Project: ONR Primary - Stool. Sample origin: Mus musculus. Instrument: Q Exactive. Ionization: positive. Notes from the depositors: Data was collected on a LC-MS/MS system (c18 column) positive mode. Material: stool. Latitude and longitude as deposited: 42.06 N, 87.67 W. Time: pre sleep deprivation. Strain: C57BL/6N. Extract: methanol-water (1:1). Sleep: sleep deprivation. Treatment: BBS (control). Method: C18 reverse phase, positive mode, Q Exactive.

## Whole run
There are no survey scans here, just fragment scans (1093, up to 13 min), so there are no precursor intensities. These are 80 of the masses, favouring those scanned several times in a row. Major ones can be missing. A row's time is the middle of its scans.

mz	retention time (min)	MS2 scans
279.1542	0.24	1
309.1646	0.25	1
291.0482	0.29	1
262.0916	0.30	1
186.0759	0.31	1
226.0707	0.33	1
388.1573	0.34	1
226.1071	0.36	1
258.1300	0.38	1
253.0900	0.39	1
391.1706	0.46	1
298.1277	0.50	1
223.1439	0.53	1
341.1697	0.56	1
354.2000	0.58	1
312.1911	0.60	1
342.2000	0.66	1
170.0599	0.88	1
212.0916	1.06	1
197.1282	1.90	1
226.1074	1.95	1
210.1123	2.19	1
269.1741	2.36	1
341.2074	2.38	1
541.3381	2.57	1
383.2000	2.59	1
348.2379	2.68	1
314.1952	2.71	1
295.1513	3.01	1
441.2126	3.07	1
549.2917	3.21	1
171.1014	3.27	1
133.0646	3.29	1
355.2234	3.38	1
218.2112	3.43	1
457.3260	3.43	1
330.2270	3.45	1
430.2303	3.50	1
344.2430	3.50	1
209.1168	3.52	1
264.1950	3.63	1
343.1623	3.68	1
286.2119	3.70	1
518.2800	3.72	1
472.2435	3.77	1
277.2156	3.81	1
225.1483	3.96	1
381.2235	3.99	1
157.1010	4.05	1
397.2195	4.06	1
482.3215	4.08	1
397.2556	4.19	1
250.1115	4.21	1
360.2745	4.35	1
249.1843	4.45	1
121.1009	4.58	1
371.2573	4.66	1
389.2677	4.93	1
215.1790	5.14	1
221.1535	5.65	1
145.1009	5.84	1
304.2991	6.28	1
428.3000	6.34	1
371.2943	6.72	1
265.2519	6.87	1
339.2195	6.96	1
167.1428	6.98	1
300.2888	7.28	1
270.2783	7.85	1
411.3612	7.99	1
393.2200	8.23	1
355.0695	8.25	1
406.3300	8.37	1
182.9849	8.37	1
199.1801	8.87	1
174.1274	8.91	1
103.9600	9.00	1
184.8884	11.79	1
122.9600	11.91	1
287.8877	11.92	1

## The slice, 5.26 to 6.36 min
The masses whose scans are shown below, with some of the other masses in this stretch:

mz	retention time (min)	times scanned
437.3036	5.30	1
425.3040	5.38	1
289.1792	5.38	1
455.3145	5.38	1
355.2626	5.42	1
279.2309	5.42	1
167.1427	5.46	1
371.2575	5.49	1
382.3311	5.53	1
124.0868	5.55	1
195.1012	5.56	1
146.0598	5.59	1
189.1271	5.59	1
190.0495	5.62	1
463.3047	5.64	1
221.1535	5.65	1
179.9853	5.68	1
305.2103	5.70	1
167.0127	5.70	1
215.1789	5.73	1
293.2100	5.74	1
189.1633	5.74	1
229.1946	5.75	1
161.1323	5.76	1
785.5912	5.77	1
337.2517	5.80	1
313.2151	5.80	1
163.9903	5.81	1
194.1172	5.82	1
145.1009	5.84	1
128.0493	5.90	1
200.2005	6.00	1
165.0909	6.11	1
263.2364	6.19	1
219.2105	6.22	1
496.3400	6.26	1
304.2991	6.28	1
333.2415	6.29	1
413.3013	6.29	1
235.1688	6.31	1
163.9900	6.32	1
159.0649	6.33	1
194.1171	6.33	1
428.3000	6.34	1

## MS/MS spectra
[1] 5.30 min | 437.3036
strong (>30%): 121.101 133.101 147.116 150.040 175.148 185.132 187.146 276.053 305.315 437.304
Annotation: Best ion formula, uncertain: C29H41O3+. Confidence 0.84.
Candidates for C29H40O3 [M+H]+, with the chance of each:
0.17 CC(OC(=O)c1ccccc1)C1CCC2C3CC=C4CC(C)(O)CCC4(C)C3CCC12C
0.08 CC1(C)CCCC2(C)C1CC(OC(=O)C=Cc1ccccc1)C13CCC(CC21)C(C)(O)C3
0.08 CC1(C)CCCC2(COC(=O)C=Cc3ccccc3)C1CCC13CCC(CC12)C(C)(O)C3
0.67 not listed
Peaks:
121.101: C9H13+
133.101: C10H13+
147.116: C11H15+
175.148: C13H19+
185.132: C14H17+
437.304: C29H41O3+ (precursor)

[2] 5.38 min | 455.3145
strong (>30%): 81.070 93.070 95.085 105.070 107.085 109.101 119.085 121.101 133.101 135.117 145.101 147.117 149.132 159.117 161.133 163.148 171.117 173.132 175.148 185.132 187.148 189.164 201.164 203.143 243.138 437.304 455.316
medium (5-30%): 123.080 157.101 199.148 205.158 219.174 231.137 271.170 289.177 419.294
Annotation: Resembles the [M+H-H2O]+ spectrum of terpestacin (CC1=CCC2(C)C(=O)C(O)=C(C(C)CO)C2CC=C(C)C(O)CCC(C)=CCC1, m/z 385.2737); the precursor differs by +C4H6O. Ion formula C29H43O4+. The link is tentative.
Peaks:
81.070: C6H9+
93.070: C7H9+
95.085: C7H11+
105.070: C8H9+
107.085: C8H11+
109.101: C8H13+
119.085: C9H11+
121.101: C9H13+
133.101: C10H13+
135.117: C10H15+
145.101: C11H13+
147.117: C11H15+
149.132: C11H17+
157.101: C12H13+
159.117: C12H15+
161.133: C12H17+
163.148: C12H19+
173.132: C13H17+
185.132: C14H17+
187.148: C14H19+
189.164: C14H21+
201.164: C15H21+
203.143: C14H19O+
205.158: C14H21O+
219.174: C15H23O+
231.137: C15H19O2+
419.294: C29H39O2+
437.304: C29H41O3+
455.316: C29H43O4+ (precursor)

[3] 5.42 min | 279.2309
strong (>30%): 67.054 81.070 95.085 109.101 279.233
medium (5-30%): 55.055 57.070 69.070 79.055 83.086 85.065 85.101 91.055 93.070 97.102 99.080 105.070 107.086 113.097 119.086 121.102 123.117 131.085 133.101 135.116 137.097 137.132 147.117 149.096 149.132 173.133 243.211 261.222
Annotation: Lipid FA 18:2;O (C18H32O3, [M+H-H2O]+), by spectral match.
Peaks:
55.055: C4H7+
57.070: C4H9+
67.054: C5H7+
69.070: C5H9+
79.055: C6H7+
81.070: C6H9+
83.086: C6H11+
85.065: C5H9O+
85.101: C6H13+
91.055: C7H7+
93.070: C7H9+
95.085: C7H11+
97.102: C7H13+
99.080: C6H11O+
105.070: C8H9+
107.086: C8H11+
109.101: C8H13+
119.086: C9H11+
121.102: C9H13+
123.117: C9H15+
131.085: C10H11+
133.101: C10H13+
135.116: C10H15+
137.132: C10H17+
147.117: C11H15+
149.096: C10H13O+
149.132: C11H17+
261.222: C18H29O+
279.233: C18H31O2+ (precursor)

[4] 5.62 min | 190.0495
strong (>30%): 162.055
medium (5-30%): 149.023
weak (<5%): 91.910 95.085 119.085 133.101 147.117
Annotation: [M+H]+ of C10H7NO3; best candidate, uncertain: Kynurenic acid, O=C(O)c1cc(=O)c2ccccc2[nH]1. Confidence 0.55.
Candidates for C10H7NO3 [M+H]+, with the chance of each:
0.55 Kynurenic acid, O=C(O)c1cc(=O)c2ccccc2[nH]1
0.45 not listed
Peaks:
149.023: C8H5O3+
162.055: C9H8NO2+

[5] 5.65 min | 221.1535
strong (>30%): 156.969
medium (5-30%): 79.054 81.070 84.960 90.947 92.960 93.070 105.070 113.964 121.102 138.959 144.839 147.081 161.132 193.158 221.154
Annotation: Best ion formula, uncertain: C14H21O2+. Much of the strong signal is not assigned to this ion.

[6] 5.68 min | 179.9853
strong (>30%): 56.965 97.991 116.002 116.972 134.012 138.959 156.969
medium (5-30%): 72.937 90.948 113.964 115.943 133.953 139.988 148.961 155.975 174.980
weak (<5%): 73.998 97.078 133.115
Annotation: Reads as iron adduct ion (FeC5H6N3O+). Confidence 0.94.

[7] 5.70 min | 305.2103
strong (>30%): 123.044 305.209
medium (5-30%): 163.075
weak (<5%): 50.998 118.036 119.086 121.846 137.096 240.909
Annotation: Best ion formula, uncertain: C19H29O3+. Confidence 0.86.
Candidates for C19H30O4 [M+H-H2O]+, with the chance of each:
0.17 1-(3,5-dihydroxyphenyl)-12-hydroxytridecan-2-one, CC(O)CCCCCCCCCC(=O)Cc1cc(O)cc(O)c1
0.04 13-(3,5-dihydroxyphenyl)-12-hydroxytridecan-6-one, CCCCCC(=O)CCCCCC(O)Cc1cc(O)cc(O)c1
0.79 not listed
Peaks:
119.086: C9H11+
123.044: C7H7O2+
137.096: C9H13O+
163.075: C10H11O2+
305.209: C19H29O3+ (precursor)

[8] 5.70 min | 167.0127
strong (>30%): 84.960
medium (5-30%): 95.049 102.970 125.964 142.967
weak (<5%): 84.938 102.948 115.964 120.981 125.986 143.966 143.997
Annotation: Likely inorganic or metal-containing ion. Confidence 0.80.

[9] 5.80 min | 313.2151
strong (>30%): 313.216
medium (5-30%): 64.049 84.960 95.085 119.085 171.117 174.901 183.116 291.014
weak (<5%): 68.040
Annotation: Best ion formula, uncertain: C21H29O2+. Confidence 0.85.
Candidates, with the chance of each:
0.11 COC1=CC2=CCC3C(=CCC4(C)C(=O)C(C)CC34)C2(C)CC1 as [M+H]+
0.04 C=CC1(C)C=C2C(O)CC3C(C)(C(=O)OC)CCCC3(C)C2CC1O as [M+H-2H2O]+
0.03 CC1=CC2=CCC3C(C(O)CC4(C)C(=O)C5CC5C34)C2(C)CC1 as [M+H]+
0.82 not listed
Peaks:
95.085: C7H11+
119.085: C9H11+
171.117: C13H15+
183.116: C14H15+
313.216: C21H29O2+ (precursor)

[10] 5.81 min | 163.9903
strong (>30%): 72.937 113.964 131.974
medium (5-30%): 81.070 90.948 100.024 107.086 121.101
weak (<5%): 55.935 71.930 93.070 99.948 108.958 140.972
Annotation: Likely inorganic or metal-containing ion. Confidence 0.80.

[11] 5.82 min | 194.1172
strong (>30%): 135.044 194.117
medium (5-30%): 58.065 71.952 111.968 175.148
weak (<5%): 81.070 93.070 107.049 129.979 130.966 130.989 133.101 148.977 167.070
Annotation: [M]+ of C11H16NO2; a weak lead is (4-carboxyphenyl)methyl-trimethylazanium, C[N+](C)(C)Cc1ccc(C(=O)O)cc1 or something close to it. Confidence 0.52.
Candidates for C11H16NO2 [M]+, with the chance of each:
0.49 (4-carboxyphenyl)methyl-trimethylazanium, C[N+](C)(C)Cc1ccc(C(=O)O)cc1
0.06 (3-carboxyphenyl)methyl-trimethylazanium, C[N+](C)(C)Cc1cccc(C(=O)O)c1
0.45 not listed
Peaks:
58.065: C3H8N+
107.049: C7H7O+
135.044: C8H7O2+
194.117: C11H16NO2+ (precursor)

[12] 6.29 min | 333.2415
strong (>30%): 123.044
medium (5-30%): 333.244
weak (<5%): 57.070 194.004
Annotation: The ion is C21H33O3+. Confidence 0.98.
Candidates for C21H32O3 [M+H]+, with the chance of each:
0.27 CC1(C)CCCC2(C)C1CCC(C)(O)C2Cc1ccc(O)c(O)c1
0.10 CC1(C)CCCC2(C)C1CCC(C)(O)C2Cc1cc(O)ccc1O
0.63 not listed
Peaks:
123.044: C7H7O2+
333.244: C21H33O3+ (precursor)

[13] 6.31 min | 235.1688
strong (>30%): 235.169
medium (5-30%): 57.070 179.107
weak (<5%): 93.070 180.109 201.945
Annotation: [M+H]+ of C15H22O2; best candidate, uncertain: 3,5-Ditert-butyl-4-hydroxybenzaldehyde, CC(C)(C)c1cc(C=O)cc(C(C)(C)C)c1O. Confidence 0.69.
Candidates for C15H22O2 [M+H]+, with the chance of each:
0.69 3,5-Ditert-butyl-4-hydroxybenzaldehyde, CC(C)(C)c1cc(C=O)cc(C(C)(C)C)c1O
0.19 3,5-Di-tert-butylsalicylaldehyde, CC(C)(C)c1cc(C=O)c(O)c(C(C)(C)C)c1
0.03 3,5-Di-tert-butylbenzoic acid, CC(C)(C)c1cc(C(=O)O)cc(C(C)(C)C)c1
0.09 not listed
Peaks:
57.070: C4H9+
93.070: C7H9+
179.107: C11H15O2+
235.169: C15H23O2+ (precursor)

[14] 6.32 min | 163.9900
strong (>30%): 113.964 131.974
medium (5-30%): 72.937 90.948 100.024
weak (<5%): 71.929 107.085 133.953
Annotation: Likely inorganic or metal-containing ion. Confidence 0.80.

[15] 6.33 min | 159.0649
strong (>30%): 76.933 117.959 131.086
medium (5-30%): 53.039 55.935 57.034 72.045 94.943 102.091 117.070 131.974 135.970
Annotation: Likely inorganic or metal-containing ion. This scan alone may not settle the call. Confidence 0.78.

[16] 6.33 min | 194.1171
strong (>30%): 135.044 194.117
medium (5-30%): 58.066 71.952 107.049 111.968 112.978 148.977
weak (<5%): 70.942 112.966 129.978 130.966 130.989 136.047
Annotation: C11H16NO2+; most likely C11H16NO2 as [M]+. No structure assigned. Confidence 0.81.
Candidates for C11H16NO2 [M]+, with the chance of each:
0.48 (4-carboxyphenyl)methyl-trimethylazanium, C[N+](C)(C)Cc1ccc(C(=O)O)cc1
0.03 (3-carboxyphenyl)methyl-trimethylazanium, C[N+](C)(C)Cc1cccc(C(=O)O)c1
0.49 not listed
Peaks:
58.066: C3H8N+
107.049: C7H7O+
135.044: C8H7O2+
194.117: C11H16NO2+ (precursor)

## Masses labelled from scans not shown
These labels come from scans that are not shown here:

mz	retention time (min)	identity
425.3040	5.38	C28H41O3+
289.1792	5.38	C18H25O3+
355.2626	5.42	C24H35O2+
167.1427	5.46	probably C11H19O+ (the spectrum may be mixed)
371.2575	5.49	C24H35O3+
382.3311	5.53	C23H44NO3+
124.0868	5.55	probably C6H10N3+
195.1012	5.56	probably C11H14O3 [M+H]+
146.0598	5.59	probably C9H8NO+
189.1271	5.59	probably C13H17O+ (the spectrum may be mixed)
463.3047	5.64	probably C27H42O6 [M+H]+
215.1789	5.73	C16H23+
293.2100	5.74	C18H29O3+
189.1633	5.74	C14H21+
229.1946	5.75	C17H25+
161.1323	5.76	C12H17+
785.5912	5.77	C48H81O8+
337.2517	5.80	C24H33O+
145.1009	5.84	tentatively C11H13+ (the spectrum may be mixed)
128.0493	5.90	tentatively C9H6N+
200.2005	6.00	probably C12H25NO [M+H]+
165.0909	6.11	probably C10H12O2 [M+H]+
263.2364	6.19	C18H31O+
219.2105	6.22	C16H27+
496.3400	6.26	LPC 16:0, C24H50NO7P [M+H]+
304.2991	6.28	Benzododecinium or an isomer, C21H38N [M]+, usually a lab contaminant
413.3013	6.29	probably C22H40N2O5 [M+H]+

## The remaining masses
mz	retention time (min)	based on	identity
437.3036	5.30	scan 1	tentatively C29H41O3+
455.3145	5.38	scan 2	C29H43O4+
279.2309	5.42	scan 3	putatively FA 18:2;O, C18H32O3 [M+H-H2O]+
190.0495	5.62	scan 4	tentatively Kynurenic acid, C10H7NO3 [M+H]+
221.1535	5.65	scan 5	tentatively C14H21O2+ (the spectrum may be mixed)
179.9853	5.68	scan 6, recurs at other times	probably an iron adduct ion (perhaps background, or a peak's tail)
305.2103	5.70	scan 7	tentatively C19H29O3+
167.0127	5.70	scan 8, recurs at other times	probably an inorganic or metal-containing ion (perhaps background, or a peak's tail)
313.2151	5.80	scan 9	tentatively C21H29O2+
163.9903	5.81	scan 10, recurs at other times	probably an inorganic or metal-containing ion (perhaps background, or a peak's tail)
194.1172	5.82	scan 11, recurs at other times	tentatively (4-carboxyphenyl)methyl-trimethylazanium or an isomer, C11H16NO2 [M]+, usually a lab contaminant (perhaps background, or a peak's tail)
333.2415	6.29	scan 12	C21H33O3+
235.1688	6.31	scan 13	tentatively 3,5-Ditert-butyl-4-hydroxybenzaldehyde, C15H22O2 [M+H]+, usually a lab contaminant
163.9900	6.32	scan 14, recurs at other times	probably an inorganic or metal-containing ion (perhaps background, or a peak's tail)
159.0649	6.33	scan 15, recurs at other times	probably an inorganic or metal-containing ion (perhaps background, or a peak's tail)
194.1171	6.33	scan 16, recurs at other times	probably C11H16NO2 [M]+ (perhaps background, or a peak's tail)
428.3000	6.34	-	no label